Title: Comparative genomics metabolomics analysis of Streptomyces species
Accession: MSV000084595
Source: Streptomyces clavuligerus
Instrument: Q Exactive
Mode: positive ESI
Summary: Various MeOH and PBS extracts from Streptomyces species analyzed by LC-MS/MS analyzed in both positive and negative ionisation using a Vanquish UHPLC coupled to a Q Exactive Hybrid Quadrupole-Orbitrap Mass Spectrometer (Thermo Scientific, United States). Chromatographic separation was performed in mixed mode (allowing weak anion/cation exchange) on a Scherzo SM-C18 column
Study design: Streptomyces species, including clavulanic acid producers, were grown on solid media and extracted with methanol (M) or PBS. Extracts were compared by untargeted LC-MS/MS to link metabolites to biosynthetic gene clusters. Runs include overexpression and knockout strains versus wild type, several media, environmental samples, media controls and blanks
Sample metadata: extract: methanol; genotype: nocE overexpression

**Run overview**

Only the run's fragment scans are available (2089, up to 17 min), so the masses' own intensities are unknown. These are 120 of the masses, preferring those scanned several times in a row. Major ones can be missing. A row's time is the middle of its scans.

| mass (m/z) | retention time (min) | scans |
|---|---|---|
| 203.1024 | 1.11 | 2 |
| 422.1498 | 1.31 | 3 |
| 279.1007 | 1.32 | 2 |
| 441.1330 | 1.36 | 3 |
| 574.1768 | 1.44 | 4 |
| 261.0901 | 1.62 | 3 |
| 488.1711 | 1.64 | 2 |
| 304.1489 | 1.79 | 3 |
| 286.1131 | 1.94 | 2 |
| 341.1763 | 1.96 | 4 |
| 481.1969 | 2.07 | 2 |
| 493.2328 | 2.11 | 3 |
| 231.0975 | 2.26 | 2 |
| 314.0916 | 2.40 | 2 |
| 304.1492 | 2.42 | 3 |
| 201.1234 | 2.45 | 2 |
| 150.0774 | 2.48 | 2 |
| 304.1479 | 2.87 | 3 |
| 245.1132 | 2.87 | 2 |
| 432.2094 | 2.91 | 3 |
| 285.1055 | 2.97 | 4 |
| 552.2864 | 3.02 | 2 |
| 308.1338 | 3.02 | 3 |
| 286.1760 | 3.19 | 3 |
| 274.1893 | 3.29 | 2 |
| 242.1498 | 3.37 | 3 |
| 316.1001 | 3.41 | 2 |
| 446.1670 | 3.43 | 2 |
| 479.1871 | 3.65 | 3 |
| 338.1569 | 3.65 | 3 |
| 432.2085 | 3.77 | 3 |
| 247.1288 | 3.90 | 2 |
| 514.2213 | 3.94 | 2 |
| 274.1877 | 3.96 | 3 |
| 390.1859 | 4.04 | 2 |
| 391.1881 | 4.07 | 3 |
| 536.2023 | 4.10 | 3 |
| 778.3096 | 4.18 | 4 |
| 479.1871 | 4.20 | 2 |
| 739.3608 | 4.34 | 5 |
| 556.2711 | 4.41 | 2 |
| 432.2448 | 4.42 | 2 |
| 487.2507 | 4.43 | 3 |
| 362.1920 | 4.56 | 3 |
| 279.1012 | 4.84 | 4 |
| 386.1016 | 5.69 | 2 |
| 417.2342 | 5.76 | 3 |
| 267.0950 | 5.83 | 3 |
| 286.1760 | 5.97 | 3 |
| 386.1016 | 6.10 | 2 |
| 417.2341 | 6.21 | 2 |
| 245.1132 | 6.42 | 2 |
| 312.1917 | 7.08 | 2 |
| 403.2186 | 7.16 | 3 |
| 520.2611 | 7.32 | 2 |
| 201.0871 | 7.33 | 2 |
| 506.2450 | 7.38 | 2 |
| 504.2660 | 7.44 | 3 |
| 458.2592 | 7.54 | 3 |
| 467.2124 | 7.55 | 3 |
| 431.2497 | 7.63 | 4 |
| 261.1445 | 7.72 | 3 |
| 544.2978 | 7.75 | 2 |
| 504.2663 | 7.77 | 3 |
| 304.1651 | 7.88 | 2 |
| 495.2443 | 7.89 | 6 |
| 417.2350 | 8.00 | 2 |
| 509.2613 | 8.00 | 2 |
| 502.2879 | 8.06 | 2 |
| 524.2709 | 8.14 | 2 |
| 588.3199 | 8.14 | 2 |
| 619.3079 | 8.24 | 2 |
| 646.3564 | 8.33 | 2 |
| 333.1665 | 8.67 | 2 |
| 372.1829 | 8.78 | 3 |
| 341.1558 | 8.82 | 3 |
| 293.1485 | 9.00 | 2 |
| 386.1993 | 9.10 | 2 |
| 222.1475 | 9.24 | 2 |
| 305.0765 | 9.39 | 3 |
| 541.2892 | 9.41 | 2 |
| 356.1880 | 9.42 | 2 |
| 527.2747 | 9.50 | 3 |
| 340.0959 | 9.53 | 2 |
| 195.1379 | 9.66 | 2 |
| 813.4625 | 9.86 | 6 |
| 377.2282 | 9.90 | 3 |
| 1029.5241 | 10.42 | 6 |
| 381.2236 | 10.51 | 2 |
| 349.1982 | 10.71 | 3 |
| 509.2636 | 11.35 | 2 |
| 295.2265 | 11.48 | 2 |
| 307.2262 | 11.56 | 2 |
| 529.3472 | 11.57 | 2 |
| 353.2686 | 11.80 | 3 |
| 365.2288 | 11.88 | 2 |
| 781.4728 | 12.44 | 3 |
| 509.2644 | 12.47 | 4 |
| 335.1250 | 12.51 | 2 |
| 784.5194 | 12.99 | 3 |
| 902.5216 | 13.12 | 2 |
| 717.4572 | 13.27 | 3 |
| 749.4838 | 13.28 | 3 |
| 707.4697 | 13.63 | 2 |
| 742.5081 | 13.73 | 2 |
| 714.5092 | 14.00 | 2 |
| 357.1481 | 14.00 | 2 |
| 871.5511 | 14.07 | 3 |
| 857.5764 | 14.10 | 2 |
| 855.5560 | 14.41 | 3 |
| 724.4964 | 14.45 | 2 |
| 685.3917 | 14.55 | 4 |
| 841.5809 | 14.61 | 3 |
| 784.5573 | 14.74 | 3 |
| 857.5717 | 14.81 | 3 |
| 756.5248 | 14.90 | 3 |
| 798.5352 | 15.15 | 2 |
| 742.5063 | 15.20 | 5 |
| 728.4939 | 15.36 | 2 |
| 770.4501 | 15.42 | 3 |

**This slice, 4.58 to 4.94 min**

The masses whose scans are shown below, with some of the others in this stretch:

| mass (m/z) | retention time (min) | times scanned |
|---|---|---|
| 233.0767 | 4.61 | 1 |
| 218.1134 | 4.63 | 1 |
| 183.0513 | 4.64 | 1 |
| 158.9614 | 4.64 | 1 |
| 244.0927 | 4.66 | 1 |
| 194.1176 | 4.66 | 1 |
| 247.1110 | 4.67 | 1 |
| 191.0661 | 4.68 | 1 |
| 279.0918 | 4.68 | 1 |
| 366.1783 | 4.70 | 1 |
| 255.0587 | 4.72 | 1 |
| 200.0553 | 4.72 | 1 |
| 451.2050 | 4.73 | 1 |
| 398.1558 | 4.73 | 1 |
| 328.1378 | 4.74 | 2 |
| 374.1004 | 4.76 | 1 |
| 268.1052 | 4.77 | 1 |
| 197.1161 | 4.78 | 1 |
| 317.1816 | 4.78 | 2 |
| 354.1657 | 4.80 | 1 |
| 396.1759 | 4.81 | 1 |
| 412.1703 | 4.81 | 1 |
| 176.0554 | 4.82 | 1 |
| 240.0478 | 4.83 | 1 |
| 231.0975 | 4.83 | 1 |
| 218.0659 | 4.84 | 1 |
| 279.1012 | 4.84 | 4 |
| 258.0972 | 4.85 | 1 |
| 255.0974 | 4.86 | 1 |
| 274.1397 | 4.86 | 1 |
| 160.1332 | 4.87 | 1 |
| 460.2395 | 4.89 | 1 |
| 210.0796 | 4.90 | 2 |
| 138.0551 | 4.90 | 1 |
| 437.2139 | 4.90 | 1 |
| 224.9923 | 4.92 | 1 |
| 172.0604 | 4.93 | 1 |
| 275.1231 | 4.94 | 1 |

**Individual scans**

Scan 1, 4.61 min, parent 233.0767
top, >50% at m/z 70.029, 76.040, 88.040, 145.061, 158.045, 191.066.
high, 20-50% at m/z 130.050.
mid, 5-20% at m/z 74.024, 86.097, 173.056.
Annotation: Likely formula C8H12N2O6 ([M+H]+, ion C8H13N2O6+).
Ranked candidates for C8H12N2O6 [M+H]+:
3-acetamido-4-(carboxymethylamino)-4-oxobutanoic acid, CC(=O)NC(CC(=O)O)C(=O)NCC(=O)O (0.20)
CC(=O)NC(CC(=O)NCC(=O)O)C(=O)O (in silico) (0.11)
other (0.69)
Peaks:
70.029: C3H4NO+
74.024: C2H4NO2+
76.040: C2H6NO2+
86.097: C5H12N+
88.040: C3H6NO2+
130.050: C5H8NO3+
145.061: C5H9N2O3+ loss of C3H4O3
158.045: C6H8NO4+ loss of C2H5NO2
173.056: C6H9N2O4+ loss of C2H4O2
191.066: C6H11N2O5+ loss of C2H2O

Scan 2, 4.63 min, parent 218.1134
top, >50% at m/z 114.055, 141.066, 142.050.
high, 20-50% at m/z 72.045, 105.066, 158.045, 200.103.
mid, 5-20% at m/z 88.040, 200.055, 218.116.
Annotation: Likely formula C8H15N3O4 ([M+H]+, ion C8H16N3O4+).
Peaks:
72.045: C3H6NO+
88.040: C3H6NO2+
105.066: C3H9N2O2+
114.055: C5H8NO2+
141.066: C6H9N2O2+ loss of C2H7NO2
142.050: C6H8NO3+ loss of C2H8N2O
158.045: C6H8NO4+ loss of C2H8N2
200.103: C8H14N3O3+ loss of H2O
218.116: precursor

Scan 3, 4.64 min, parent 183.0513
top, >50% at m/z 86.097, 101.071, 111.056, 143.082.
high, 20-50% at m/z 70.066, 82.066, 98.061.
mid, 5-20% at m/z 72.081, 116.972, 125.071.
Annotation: Ion formula C6H7N4O3+; adduct and structure open. This scan alone may not settle the call. Some main peaks are unassigned, so the spectrum may be mixed.

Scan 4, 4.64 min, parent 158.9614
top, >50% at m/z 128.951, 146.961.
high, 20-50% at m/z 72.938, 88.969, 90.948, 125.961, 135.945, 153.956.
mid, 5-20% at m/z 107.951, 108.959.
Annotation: Likely salt cluster ion.

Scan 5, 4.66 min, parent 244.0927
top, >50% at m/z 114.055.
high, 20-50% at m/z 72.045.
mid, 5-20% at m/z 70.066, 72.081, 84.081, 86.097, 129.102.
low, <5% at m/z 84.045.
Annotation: Likely formula C9H13N3O5 ([M+H]+, ion C9H14N3O5+).
Peaks:
70.066: C4H8N+
72.045: C3H6NO+
72.081: C4H10N+
84.045: C4H6NO+
84.081: C5H10N+
86.097: C5H12N+
114.055: C5H8NO2+
129.102: C6H13N2O+

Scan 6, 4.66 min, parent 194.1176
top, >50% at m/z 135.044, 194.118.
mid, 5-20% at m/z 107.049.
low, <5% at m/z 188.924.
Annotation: Ion formula C11H16NO2+; adduct and structure open.
Peaks:
107.049: C7H7O+ loss of C4H9NO
135.044: C8H7O2+ loss of C3H9N
194.118: precursor

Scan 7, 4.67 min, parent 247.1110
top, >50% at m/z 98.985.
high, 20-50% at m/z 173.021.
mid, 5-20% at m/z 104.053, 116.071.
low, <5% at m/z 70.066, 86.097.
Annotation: Ion formula C10H19N2O3S+; adduct and structure open. This scan alone may not settle the call. Some main peaks are unassigned, so the spectrum may be mixed.

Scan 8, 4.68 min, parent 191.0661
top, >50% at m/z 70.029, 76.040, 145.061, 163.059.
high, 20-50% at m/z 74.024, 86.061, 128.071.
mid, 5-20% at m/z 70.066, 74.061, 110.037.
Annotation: Ion formula C6H11N2O5+; adduct and structure open. May be an in-source fragment.
Peaks:
70.029: C3H4NO+
70.066: C4H8N+
74.024: C2H4NO2+
74.061: C3H8NO+
76.040: C2H6NO2+
86.061: C4H8NO+
145.061: C5H9N2O3+ loss of CH2O2

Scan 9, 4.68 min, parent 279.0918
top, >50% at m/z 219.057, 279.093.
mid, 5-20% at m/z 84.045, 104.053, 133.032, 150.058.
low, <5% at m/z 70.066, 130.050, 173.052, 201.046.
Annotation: Low-mass fragments fit 84.045 C4H6NO+, 70.066 C4H8N+. Commonly read as 84.045 (glutamate or glutamine fragment), though other structures fit.

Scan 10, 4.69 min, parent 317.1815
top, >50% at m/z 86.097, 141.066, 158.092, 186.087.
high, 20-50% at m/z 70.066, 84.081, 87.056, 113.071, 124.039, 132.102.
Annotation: Likely formula C13H24N4O5 ([M+H]+, ion C13H25N4O5+).
Ranked candidates for C13H24N4O5 [M+H]+:
Asn-Ala-Ile, CCC(C)C(NC(=O)C(C)NC(=O)C(N)CC(N)=O)C(=O)O (0.11)
Asn-Ala-Leu, CC(C)CC(NC(=O)C(C)NC(=O)C(N)CC(N)=O)C(=O)O (0.11)
other (0.78)
Peaks:
70.066: C4H8N+
84.081: C5H10N+
86.097: C5H12N+
87.056: C3H7N2O+
113.071: C5H9N2O+
124.039: C6H6NO2+
132.102: C6H14NO2+
141.066: C6H9N2O2+
158.092: C6H12N3O2+
186.087: C7H12N3O3+

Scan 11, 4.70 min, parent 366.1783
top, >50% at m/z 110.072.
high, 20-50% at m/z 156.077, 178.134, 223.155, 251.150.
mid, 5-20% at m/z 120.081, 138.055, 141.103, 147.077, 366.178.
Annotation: Low-mass fragments fit 156.077 C6H10N3O2+, 147.077 C5H11N2O3+, 141.103 C7H13N2O+, 138.055 C7H8NO2+, 120.081 C8H10N+, 110.072 C5H8N3+. Commonly read as 110.072 (histidine immonium), though other structures fit. Tentative formulas, best first: C16H24N5O5+ 0.27.

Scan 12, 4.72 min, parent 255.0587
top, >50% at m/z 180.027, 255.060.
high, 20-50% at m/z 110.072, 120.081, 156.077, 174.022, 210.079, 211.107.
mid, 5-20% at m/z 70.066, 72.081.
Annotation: Ion formula probably C8H12N2NaO6+.
Peaks:
70.066: C4H8N+
72.081: C4H10N+
180.027: C6H7NNaO4+ loss of C2H5NO2
255.060: precursor

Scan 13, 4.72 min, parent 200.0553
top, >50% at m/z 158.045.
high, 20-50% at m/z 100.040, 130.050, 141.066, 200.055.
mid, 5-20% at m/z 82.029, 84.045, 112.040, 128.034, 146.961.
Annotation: Ion formula C8H10NO5+; adduct and structure open. Likely class: Carboxylic acids and derivatives.
Ranked candidates:
Clavulanic acid, O=C(O)C1C(=CCO)OC2CC(=O)N21 as [M+H]+ (0.08)
2-(2-oxopropanoylamino)pentanedioic acid, CC(=O)C(=O)NC(CCC(=O)O)C(=O)O as [M+H-H2O]+ (0.08)
CC(=O)NC1=CC(C(O)C=O)OC1=O as [M+H]+ (0.04)
other (0.80)
Peaks:
82.029: C4H4NO+
84.045: C4H6NO+
100.040: C4H6NO2+
112.040: C5H6NO2+ loss of C3H4O3
128.034: C5H6NO3+ loss of C3H4O2
130.050: C5H8NO3+ loss of C3H2O2
158.045: C6H8NO4+ loss of C2H2O
200.055: precursor

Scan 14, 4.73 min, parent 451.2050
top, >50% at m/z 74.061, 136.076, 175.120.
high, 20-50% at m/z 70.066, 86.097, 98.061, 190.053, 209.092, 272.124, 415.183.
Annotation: Low-mass fragments fit 136.076 C8H10NO+, 98.061 C5H8NO+, 86.097 C5H12N+, 74.061 C3H8NO+, 70.066 C4H8N+. Commonly read as 136.076 (tyrosine immonium), 86.097 (leucine or isoleucine immonium), 70.066 (proline immonium), though other structures fit.

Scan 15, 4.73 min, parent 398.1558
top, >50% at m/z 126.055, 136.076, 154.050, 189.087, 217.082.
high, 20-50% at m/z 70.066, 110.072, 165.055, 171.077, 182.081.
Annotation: Likely formula C17H23N3O8 ([M+H]+, ion C17H24N3O8+).
Ranked candidates for C17H23N3O8 [M+H]+:
Ser-Glu-Tyr, NC(CO)C(=O)NC(CCC(=O)O)C(=O)NC(Cc1ccc(O)cc1)C(=O)O (0.49)
other (0.51)
Peaks:
70.066: C4H8N+
110.072: C5H8N3+
126.055: C6H8NO2+
136.076: C8H10NO+
154.050: C7H8NO3+
165.055: C9H9O3+
171.077: C7H11N2O3+
182.081: C9H12NO3+
189.087: C7H13N2O4+
217.082: C8H13N2O5+

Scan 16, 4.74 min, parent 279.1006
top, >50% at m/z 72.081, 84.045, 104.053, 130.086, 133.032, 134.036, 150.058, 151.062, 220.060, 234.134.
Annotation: Ion formula probably C10H19N2O5S+. This spectrum alone may not be enough to confirm it.
Ranked candidates for C10H18N2O5S [M+H]+:
Met-Glu, CSCCC(N)C(=O)NC(CCC(=O)O)C(=O)O (0.32)
other (0.68)
Peaks:
72.081: C4H10N+
84.045: C4H6NO+
104.053: C4H10NS+
130.086: C6H12NO2+
133.032: C5H9O2S+
134.036: C8H6O2+•
150.058: C5H12NO2S+

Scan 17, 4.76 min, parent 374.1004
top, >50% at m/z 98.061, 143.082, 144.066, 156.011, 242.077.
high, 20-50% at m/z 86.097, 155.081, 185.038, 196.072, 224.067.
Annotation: Likely formula C14H19N3O7S ([M+H]+, ion C14H20N3O7S+).
Ranked candidates for C14H19N3O7S [M+H]+:
Deacetylcephalosporin C, NC(CCCC(=O)NC1C(=O)N2C(C(=O)O)=C(CO)CSC12)C(=O)O (0.27)
C=C1CSC(C(NC(=O)CCCC(N)C(=O)O)C(=O)O)N=C1C(=O)O (0.04)
other (0.69)
Peaks:
86.097: C5H12N+
98.061: C5H8NO+
143.082: C6H11N2O2+
144.066: C6H10NO3+
155.081: C7H11N2O2+
156.011: C6H6NO2S+
185.038: C7H9N2O2S+
196.072: C8H10N3O3+
224.067: C9H10N3O4+
242.077: C9H12N3O5+

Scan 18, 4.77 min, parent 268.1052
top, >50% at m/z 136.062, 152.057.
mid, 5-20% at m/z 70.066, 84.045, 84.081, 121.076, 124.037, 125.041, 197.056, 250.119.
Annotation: Likely formula C10H13N5O4 ([M+H]+, ion C10H14N5O4+).
Ranked candidates for C10H13N5O4 [M+H]+:
2'-Deoxyguanosine, N=c1nc(O)c2ncn(C3CC(O)C(CO)O3)c2[nH]1 (0.20)
O=c1[nH]c(NC2CC(O)C(CO)O2)nc2nc[nH]c12 (0.04)
other (0.76)
Peaks:
70.066: C4H8N+
84.045: C4H6NO+
84.081: C5H10N+
121.076: C7H9N2+
136.062: C5H6N5+
152.057: C5H6N5O+
197.056: C8H9N2O4+ loss of C2H5N3

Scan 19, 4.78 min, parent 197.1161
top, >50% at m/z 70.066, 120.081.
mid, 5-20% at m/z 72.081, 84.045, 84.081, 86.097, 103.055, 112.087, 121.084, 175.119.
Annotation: Low-mass fragments fit 120.081 C8H10N+, 112.087 C5H10N3+, 86.097 C5H12N+, 72.081 C4H10N+. Commonly read as 120.081 (phenylalanine immonium), though other structures fit.

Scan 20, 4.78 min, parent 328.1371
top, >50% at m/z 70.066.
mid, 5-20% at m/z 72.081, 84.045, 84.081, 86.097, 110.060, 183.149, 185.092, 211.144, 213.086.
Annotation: Low-mass fragments fit 110.060 C6H8NO+, 86.097 C5H12N+, 84.081 C5H10N+, 84.045 C4H6NO+, 72.081 C4H10N+, 70.066 C4H8N+. Commonly read as 86.097 (leucine or isoleucine immonium), 70.066 (proline immonium), though other structures fit.

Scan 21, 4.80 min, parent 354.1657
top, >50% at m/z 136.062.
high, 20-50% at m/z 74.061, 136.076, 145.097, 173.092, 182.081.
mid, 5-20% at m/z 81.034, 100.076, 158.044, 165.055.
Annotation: Likely formula C16H23N3O6 ([M+H]+, ion C16H24N3O6+).
Peaks:
74.061: C3H8NO+
81.034: C5H5O+
100.076: C5H10NO+
136.062: C7H8N2O+•
136.076: C8H10NO+
145.097: C6H13N2O2+
165.055: C9H9O3+
173.092: C7H13N2O3+
182.081: C9H12NO3+

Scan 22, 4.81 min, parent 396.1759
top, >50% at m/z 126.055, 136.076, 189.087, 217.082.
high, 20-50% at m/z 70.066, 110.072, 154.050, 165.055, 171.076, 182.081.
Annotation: Ion formula probably C18H26N3O7+.
Peaks:
70.066: C4H8N+
110.072: C5H8N3+
126.055: C6H8NO2+
136.076: C8H10NO+
154.050: C7H8NO3+
165.055: C9H9O3+
171.076: C7H11N2O3+
182.081: C9H12NO3+
189.087: C7H13N2O4+
217.082: C8H13N2O5+

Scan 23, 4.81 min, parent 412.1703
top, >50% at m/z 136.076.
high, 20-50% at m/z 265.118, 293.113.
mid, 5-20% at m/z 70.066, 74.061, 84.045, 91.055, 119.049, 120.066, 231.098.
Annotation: Tentatively Tyr-Glu-Thr, CC(O)C(NC(=O)C(CCC(=O)O)NC(=O)C(N)Cc1ccc(O)cc1)C(=O)O or a related isomer (C18H25N3O8, [M+H]+).
Ranked candidates for C18H25N3O8 [M+H]+:
Tyr-Glu-Thr, CC(O)C(NC(=O)C(CCC(=O)O)NC(=O)C(N)Cc1ccc(O)cc1)C(=O)O (0.33)
other (0.67)
Peaks:
70.066: C4H8N+
74.061: C3H8NO+
84.045: C4H6NO+
91.055: C7H7+
119.049: C8H7O+
120.066: C4H10NO3+
136.076: C8H10NO+
231.098: C9H15N2O5+
265.118: C13H17N2O4+

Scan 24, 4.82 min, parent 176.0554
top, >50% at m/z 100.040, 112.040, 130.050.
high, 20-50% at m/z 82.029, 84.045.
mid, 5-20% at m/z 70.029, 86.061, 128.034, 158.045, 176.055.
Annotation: Ion formula C6H10NO5+; adduct and structure open.
Peaks:
70.029: C3H4NO+
82.029: C4H4NO+ loss of C2H6O4
84.045: C4H6NO+ loss of C2H4O4
86.061: C4H8NO+ loss of C2H2O4
100.040: C4H6NO2+ loss of C2H4O3
112.040: C5H6NO2+ loss of CH2O2 + H2O
128.034: C5H6NO3+ loss of CH4O2
130.050: C5H8NO3+ loss of CH2O2
158.045: C6H8NO4+ loss of H2O
176.055: precursor

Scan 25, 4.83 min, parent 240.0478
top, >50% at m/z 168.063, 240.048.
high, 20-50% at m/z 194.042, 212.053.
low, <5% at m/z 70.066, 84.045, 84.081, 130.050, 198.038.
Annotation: Ion formula C8H11NNaO6+; adduct and structure open. This ion alone may not settle the call.
Peaks:
70.066: C4H8N+
84.045: C4H6NO+
84.081: C5H10N+
130.050: C5H8NO3+
168.063: C6H11NNaO3+ loss of C2O3
194.042: C7H9NNaO4+ loss of CH2O2
198.038: C6H9NNaO5+ loss of C2H2O
212.053: C7H11NNaO5+ loss of CO
240.048: precursor

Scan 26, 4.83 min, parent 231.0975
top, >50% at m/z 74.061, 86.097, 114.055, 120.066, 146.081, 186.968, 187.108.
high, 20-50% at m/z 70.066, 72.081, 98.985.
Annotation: Ion formula C9H15N2O5+; adduct and structure open.
Peaks:
70.066: C4H8N+
72.081: C4H10N+
74.061: C3H8NO+
86.097: C5H12N+
114.055: C5H8NO2+
120.066: C4H10NO3+
146.081: C6H12NO3+ loss of C3H3NO2
187.108: C8H15N2O3+ loss of CO2

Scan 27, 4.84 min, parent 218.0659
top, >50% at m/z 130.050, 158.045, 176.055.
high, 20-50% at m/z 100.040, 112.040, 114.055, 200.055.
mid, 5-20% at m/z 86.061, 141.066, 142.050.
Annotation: Likely formula C8H11NO6 ([M+H]+, ion C8H12NO6+).
Peaks:
86.061: C4H8NO+
100.040: C4H6NO2+
112.040: C5H6NO2+
114.055: C5H8NO2+
130.050: C5H8NO3+ loss of C3H4O3
142.050: C6H8NO3+ loss of C2H4O3
158.045: C6H8NO4+ loss of C2H4O2
176.055: C6H10NO5+ loss of C2H2O
200.055: C8H10NO5+ loss of H2O

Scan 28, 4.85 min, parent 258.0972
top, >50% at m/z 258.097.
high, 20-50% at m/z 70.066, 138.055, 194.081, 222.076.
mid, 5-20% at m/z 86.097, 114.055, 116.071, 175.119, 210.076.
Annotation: Ion formula C11H16NO6+; adduct and structure open.
Peaks:
70.066: C4H8N+
86.097: C5H12N+
114.055: C5H8NO2+
116.071: C5H10NO2+
138.055: C7H8NO2+
194.081: C10H12NO3+ loss of CH2O2 + H2O
210.076: C10H12NO4+ loss of CH4O2
222.076: C11H12NO4+ loss of 2 H2O
258.097: precursor

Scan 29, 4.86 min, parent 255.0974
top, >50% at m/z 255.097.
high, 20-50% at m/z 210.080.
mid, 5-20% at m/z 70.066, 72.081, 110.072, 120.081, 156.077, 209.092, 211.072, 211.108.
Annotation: Mass differences fit CO2 to 211.108, CH2O2 to 209.092. Low-mass fragments fit 120.081 C8H10N+, 110.072 C5H8N3+, 72.081 C4H10N+. Commonly read as 120.081 (phenylalanine immonium), 110.072 (histidine immonium), though other structures fit.

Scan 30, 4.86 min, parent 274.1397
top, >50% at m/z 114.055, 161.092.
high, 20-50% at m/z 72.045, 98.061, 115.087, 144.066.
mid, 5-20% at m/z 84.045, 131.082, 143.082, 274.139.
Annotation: Likely formula C11H19N3O5 ([M+H]+, ion C11H20N3O5+).
Ranked candidates for C11H19N3O5 [M+H]+:
CNC(=O)CCC(NC(=O)CCNC(C)=O)C(=O)O (in silico) (0.13)
CC(=O)NC(C)C(=O)NC(C)C(=O)NC(C)C(=O)O (0.12)
other (0.75)
Peaks:
72.045: C3H6NO+
84.045: C4H6NO+
98.061: C5H8NO+
114.055: C5H8NO2+
115.087: C5H11N2O+
131.082: C5H11N2O2+
143.082: C6H11N2O2+
144.066: C6H10NO3+
161.092: C6H13N2O3+
274.139: precursor

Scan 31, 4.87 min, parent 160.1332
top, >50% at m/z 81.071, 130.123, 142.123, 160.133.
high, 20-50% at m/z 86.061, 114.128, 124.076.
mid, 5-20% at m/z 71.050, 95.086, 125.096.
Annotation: Ion formula C8H18NO2+; adduct and structure open.
Peaks:
71.050: C4H7O+ loss of C4H11NO
81.071: C6H9+
86.061: C4H8NO+ loss of C4H10O
95.086: C7H11+
114.128: C7H16N+ loss of CH2O2
125.096: C8H13O+ loss of H2O + NH3
130.123: C7H16NO+ loss of CH2O
142.123: C8H16NO+ loss of H2O
160.133: precursor

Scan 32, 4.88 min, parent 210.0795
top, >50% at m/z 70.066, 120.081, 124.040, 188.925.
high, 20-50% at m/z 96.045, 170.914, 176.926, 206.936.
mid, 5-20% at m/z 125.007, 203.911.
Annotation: Ion formula probably C7H16NO4S+. This scan alone may not settle the call.

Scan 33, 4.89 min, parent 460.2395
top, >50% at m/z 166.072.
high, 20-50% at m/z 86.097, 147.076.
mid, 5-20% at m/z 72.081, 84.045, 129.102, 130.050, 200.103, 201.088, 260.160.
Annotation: Low-mass fragments fit 166.072 C6H8N5O+, 147.076 C5H11N2O3+, 130.050 C5H8NO3+, 129.102 C6H13N2O+, 86.097 C5H12N+, 84.045 C4H6NO+, 72.081 C4H10N+. Commonly read as 86.097 (leucine or isoleucine immonium), though other structures fit.

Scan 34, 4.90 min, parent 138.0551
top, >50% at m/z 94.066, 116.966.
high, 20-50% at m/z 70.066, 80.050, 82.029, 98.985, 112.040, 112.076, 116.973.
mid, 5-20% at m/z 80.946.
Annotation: Ion formula C7H8NO2+; adduct and structure open.

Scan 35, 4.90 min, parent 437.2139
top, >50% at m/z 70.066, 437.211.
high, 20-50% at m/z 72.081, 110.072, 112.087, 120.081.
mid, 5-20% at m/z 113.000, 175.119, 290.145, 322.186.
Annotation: Low-mass fragments fit 120.081 C8H10N+, 112.087 C5H10N3+, 110.072 C5H8N3+, 72.081 C4H10N+, 70.066 C4H8N+. Commonly read as 120.081 (phenylalanine immonium), 110.072 (histidine immonium), 70.066 (proline immonium), though other structures fit.

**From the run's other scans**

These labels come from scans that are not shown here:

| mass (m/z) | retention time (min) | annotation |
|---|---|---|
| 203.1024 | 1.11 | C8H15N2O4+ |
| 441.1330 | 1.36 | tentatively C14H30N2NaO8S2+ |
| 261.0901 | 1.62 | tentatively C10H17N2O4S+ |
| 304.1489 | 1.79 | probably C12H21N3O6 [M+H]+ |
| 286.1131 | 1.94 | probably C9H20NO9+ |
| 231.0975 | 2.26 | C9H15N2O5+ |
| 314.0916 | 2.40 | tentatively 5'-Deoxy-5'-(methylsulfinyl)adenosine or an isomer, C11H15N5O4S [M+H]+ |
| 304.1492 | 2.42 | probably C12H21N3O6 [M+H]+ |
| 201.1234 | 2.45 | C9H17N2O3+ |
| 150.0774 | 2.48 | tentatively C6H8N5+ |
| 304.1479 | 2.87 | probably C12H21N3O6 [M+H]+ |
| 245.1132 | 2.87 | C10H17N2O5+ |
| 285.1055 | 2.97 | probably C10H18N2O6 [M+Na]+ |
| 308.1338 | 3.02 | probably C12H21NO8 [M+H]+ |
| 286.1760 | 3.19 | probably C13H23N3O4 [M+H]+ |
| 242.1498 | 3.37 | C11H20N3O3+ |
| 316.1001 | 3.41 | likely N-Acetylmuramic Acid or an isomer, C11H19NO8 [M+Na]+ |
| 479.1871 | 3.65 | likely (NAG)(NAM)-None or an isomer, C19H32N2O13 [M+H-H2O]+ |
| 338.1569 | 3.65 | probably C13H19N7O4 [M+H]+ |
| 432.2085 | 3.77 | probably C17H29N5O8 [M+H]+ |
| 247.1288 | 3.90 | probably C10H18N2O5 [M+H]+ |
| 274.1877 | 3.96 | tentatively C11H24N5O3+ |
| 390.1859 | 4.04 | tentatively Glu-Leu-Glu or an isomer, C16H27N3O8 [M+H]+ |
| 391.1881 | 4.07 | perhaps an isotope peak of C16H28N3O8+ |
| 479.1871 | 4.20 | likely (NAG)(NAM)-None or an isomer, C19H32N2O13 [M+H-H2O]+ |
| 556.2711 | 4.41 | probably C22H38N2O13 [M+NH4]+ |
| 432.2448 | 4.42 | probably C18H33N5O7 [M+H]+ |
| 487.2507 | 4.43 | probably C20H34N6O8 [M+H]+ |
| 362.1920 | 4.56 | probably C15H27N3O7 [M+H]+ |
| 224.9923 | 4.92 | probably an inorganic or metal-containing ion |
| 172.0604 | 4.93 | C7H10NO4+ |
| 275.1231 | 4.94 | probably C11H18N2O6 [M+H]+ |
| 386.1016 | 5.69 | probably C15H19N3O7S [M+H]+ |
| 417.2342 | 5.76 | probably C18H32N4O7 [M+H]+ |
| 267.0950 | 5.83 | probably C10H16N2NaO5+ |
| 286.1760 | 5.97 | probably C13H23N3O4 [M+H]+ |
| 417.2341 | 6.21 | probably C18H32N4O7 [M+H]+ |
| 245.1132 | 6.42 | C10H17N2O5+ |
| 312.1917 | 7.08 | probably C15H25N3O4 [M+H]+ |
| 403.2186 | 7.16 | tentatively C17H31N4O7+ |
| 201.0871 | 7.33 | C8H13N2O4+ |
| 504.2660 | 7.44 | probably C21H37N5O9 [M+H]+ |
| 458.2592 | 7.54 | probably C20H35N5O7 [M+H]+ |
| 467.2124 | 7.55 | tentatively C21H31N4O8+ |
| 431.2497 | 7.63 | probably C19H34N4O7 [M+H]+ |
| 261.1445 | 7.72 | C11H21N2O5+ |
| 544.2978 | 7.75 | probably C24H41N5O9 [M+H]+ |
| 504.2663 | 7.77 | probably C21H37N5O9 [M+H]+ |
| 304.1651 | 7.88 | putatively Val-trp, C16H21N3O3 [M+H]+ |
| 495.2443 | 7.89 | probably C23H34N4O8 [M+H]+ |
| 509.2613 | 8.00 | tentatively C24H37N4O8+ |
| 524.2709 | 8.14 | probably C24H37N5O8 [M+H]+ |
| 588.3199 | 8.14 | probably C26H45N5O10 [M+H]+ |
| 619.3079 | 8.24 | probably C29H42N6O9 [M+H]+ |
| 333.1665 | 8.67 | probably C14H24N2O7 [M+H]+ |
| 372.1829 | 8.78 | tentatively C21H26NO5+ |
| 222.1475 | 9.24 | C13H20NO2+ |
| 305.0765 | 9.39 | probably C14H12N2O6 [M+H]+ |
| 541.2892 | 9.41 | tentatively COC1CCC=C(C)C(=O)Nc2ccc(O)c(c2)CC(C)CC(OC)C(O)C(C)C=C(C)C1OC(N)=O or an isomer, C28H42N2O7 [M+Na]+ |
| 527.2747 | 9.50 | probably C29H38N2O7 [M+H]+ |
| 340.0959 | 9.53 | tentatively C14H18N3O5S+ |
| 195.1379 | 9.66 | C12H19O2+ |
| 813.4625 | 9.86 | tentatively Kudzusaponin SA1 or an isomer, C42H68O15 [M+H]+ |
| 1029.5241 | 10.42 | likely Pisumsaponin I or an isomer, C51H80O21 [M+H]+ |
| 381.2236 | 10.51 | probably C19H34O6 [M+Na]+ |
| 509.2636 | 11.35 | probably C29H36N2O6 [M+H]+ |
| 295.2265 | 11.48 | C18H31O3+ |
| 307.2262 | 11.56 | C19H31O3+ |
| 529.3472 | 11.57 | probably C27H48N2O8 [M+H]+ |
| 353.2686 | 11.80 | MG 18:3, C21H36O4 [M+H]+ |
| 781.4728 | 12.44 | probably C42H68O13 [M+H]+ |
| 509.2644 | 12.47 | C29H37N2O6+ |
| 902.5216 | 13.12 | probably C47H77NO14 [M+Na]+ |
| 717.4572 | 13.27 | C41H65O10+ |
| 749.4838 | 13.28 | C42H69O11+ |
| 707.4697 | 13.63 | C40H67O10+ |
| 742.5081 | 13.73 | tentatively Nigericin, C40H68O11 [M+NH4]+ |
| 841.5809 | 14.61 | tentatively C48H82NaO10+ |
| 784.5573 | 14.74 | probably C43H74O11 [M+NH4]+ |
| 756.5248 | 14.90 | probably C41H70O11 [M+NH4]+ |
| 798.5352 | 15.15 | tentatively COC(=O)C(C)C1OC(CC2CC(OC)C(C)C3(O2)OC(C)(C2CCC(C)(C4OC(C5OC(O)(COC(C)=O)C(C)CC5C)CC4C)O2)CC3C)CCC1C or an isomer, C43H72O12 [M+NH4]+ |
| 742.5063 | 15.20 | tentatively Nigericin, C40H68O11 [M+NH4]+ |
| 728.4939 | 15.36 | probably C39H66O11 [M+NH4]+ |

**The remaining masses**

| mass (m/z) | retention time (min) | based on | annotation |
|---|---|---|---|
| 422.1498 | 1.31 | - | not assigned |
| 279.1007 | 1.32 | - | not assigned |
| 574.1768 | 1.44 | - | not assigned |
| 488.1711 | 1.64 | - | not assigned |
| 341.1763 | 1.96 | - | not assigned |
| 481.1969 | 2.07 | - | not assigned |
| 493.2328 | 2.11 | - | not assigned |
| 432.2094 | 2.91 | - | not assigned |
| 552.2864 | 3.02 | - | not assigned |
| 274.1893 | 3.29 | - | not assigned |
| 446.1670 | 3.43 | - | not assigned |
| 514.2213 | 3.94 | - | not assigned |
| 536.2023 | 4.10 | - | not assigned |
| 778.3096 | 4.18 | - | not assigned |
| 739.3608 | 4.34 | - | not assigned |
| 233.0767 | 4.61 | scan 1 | probably C8H12N2O6 [M+H]+ |
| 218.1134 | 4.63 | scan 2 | probably C8H15N3O4 [M+H]+ |
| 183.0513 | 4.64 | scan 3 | probably C6H7N4O3+ (the spectrum may be mixed) |
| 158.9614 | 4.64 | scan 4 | probably a salt cluster ion |
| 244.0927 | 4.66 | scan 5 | probably C9H13N3O5 [M+H]+ |
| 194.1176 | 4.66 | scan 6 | C11H16NO2+ |
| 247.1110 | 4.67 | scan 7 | probably C10H19N2O3S+ (the spectrum may be mixed) |
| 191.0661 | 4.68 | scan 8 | C6H11N2O5+ |
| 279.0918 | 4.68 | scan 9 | not assigned |
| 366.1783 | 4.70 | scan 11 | not assigned |
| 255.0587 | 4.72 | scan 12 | tentatively C8H12N2NaO6+ |
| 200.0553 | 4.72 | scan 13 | C8H10NO5+ |
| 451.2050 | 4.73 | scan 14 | not assigned |
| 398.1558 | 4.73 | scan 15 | probably C17H23N3O8 [M+H]+ |
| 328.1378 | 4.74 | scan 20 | not assigned |
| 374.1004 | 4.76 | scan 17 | probably C14H19N3O7S [M+H]+ |
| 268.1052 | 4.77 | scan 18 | probably C10H13N5O4 [M+H]+ |
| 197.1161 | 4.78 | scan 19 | not assigned |
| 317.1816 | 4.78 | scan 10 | probably C13H24N4O5 [M+H]+ |
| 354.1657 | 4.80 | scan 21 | probably C16H23N3O6 [M+H]+ |
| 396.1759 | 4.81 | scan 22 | tentatively C18H26N3O7+ |
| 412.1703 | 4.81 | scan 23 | tentatively Tyr-Glu-Thr or an isomer, C18H25N3O8 [M+H]+ |
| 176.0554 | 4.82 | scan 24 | C6H10NO5+ |
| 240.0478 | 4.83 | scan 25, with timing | probably [M+Na]+ of the molecule that gives 218.0659 (C8H11NO6) |
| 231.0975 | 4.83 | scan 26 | C9H15N2O5+ |
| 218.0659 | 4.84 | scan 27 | probably C8H11NO6 [M+H]+ |
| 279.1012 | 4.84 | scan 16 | tentatively C10H19N2O5S+ |
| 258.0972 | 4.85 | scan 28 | C11H16NO6+ |
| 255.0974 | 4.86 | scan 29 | not assigned |
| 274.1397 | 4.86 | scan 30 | probably C11H19N3O5 [M+H]+ |
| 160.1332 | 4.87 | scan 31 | C8H18NO2+ |
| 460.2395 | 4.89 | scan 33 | not assigned |
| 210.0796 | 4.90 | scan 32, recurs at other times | tentatively C7H16NO4S+ (perhaps background, or a peak's tail) |
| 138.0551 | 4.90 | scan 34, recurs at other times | probably C7H8NO2+ (perhaps background, or a peak's tail) |
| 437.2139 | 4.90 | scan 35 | not assigned |
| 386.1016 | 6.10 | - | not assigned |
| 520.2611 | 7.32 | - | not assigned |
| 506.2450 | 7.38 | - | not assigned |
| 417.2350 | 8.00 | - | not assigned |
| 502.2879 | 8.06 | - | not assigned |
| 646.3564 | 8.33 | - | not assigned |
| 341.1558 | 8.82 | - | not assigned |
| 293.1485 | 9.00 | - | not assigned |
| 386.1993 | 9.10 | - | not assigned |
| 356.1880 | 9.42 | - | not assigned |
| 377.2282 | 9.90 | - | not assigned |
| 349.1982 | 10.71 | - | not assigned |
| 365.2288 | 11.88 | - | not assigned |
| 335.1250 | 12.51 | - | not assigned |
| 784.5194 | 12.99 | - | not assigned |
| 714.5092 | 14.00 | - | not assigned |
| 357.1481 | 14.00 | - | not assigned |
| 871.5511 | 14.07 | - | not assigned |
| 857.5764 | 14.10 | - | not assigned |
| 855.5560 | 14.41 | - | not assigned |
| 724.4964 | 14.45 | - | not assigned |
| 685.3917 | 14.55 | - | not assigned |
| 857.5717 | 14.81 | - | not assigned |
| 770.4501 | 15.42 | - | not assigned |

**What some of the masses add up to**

- At 4.84 min, 2 masses probably come from one molecule, C8H11NO6: 218.0659 [M+H]+ and 240.0478 [M+Na]+.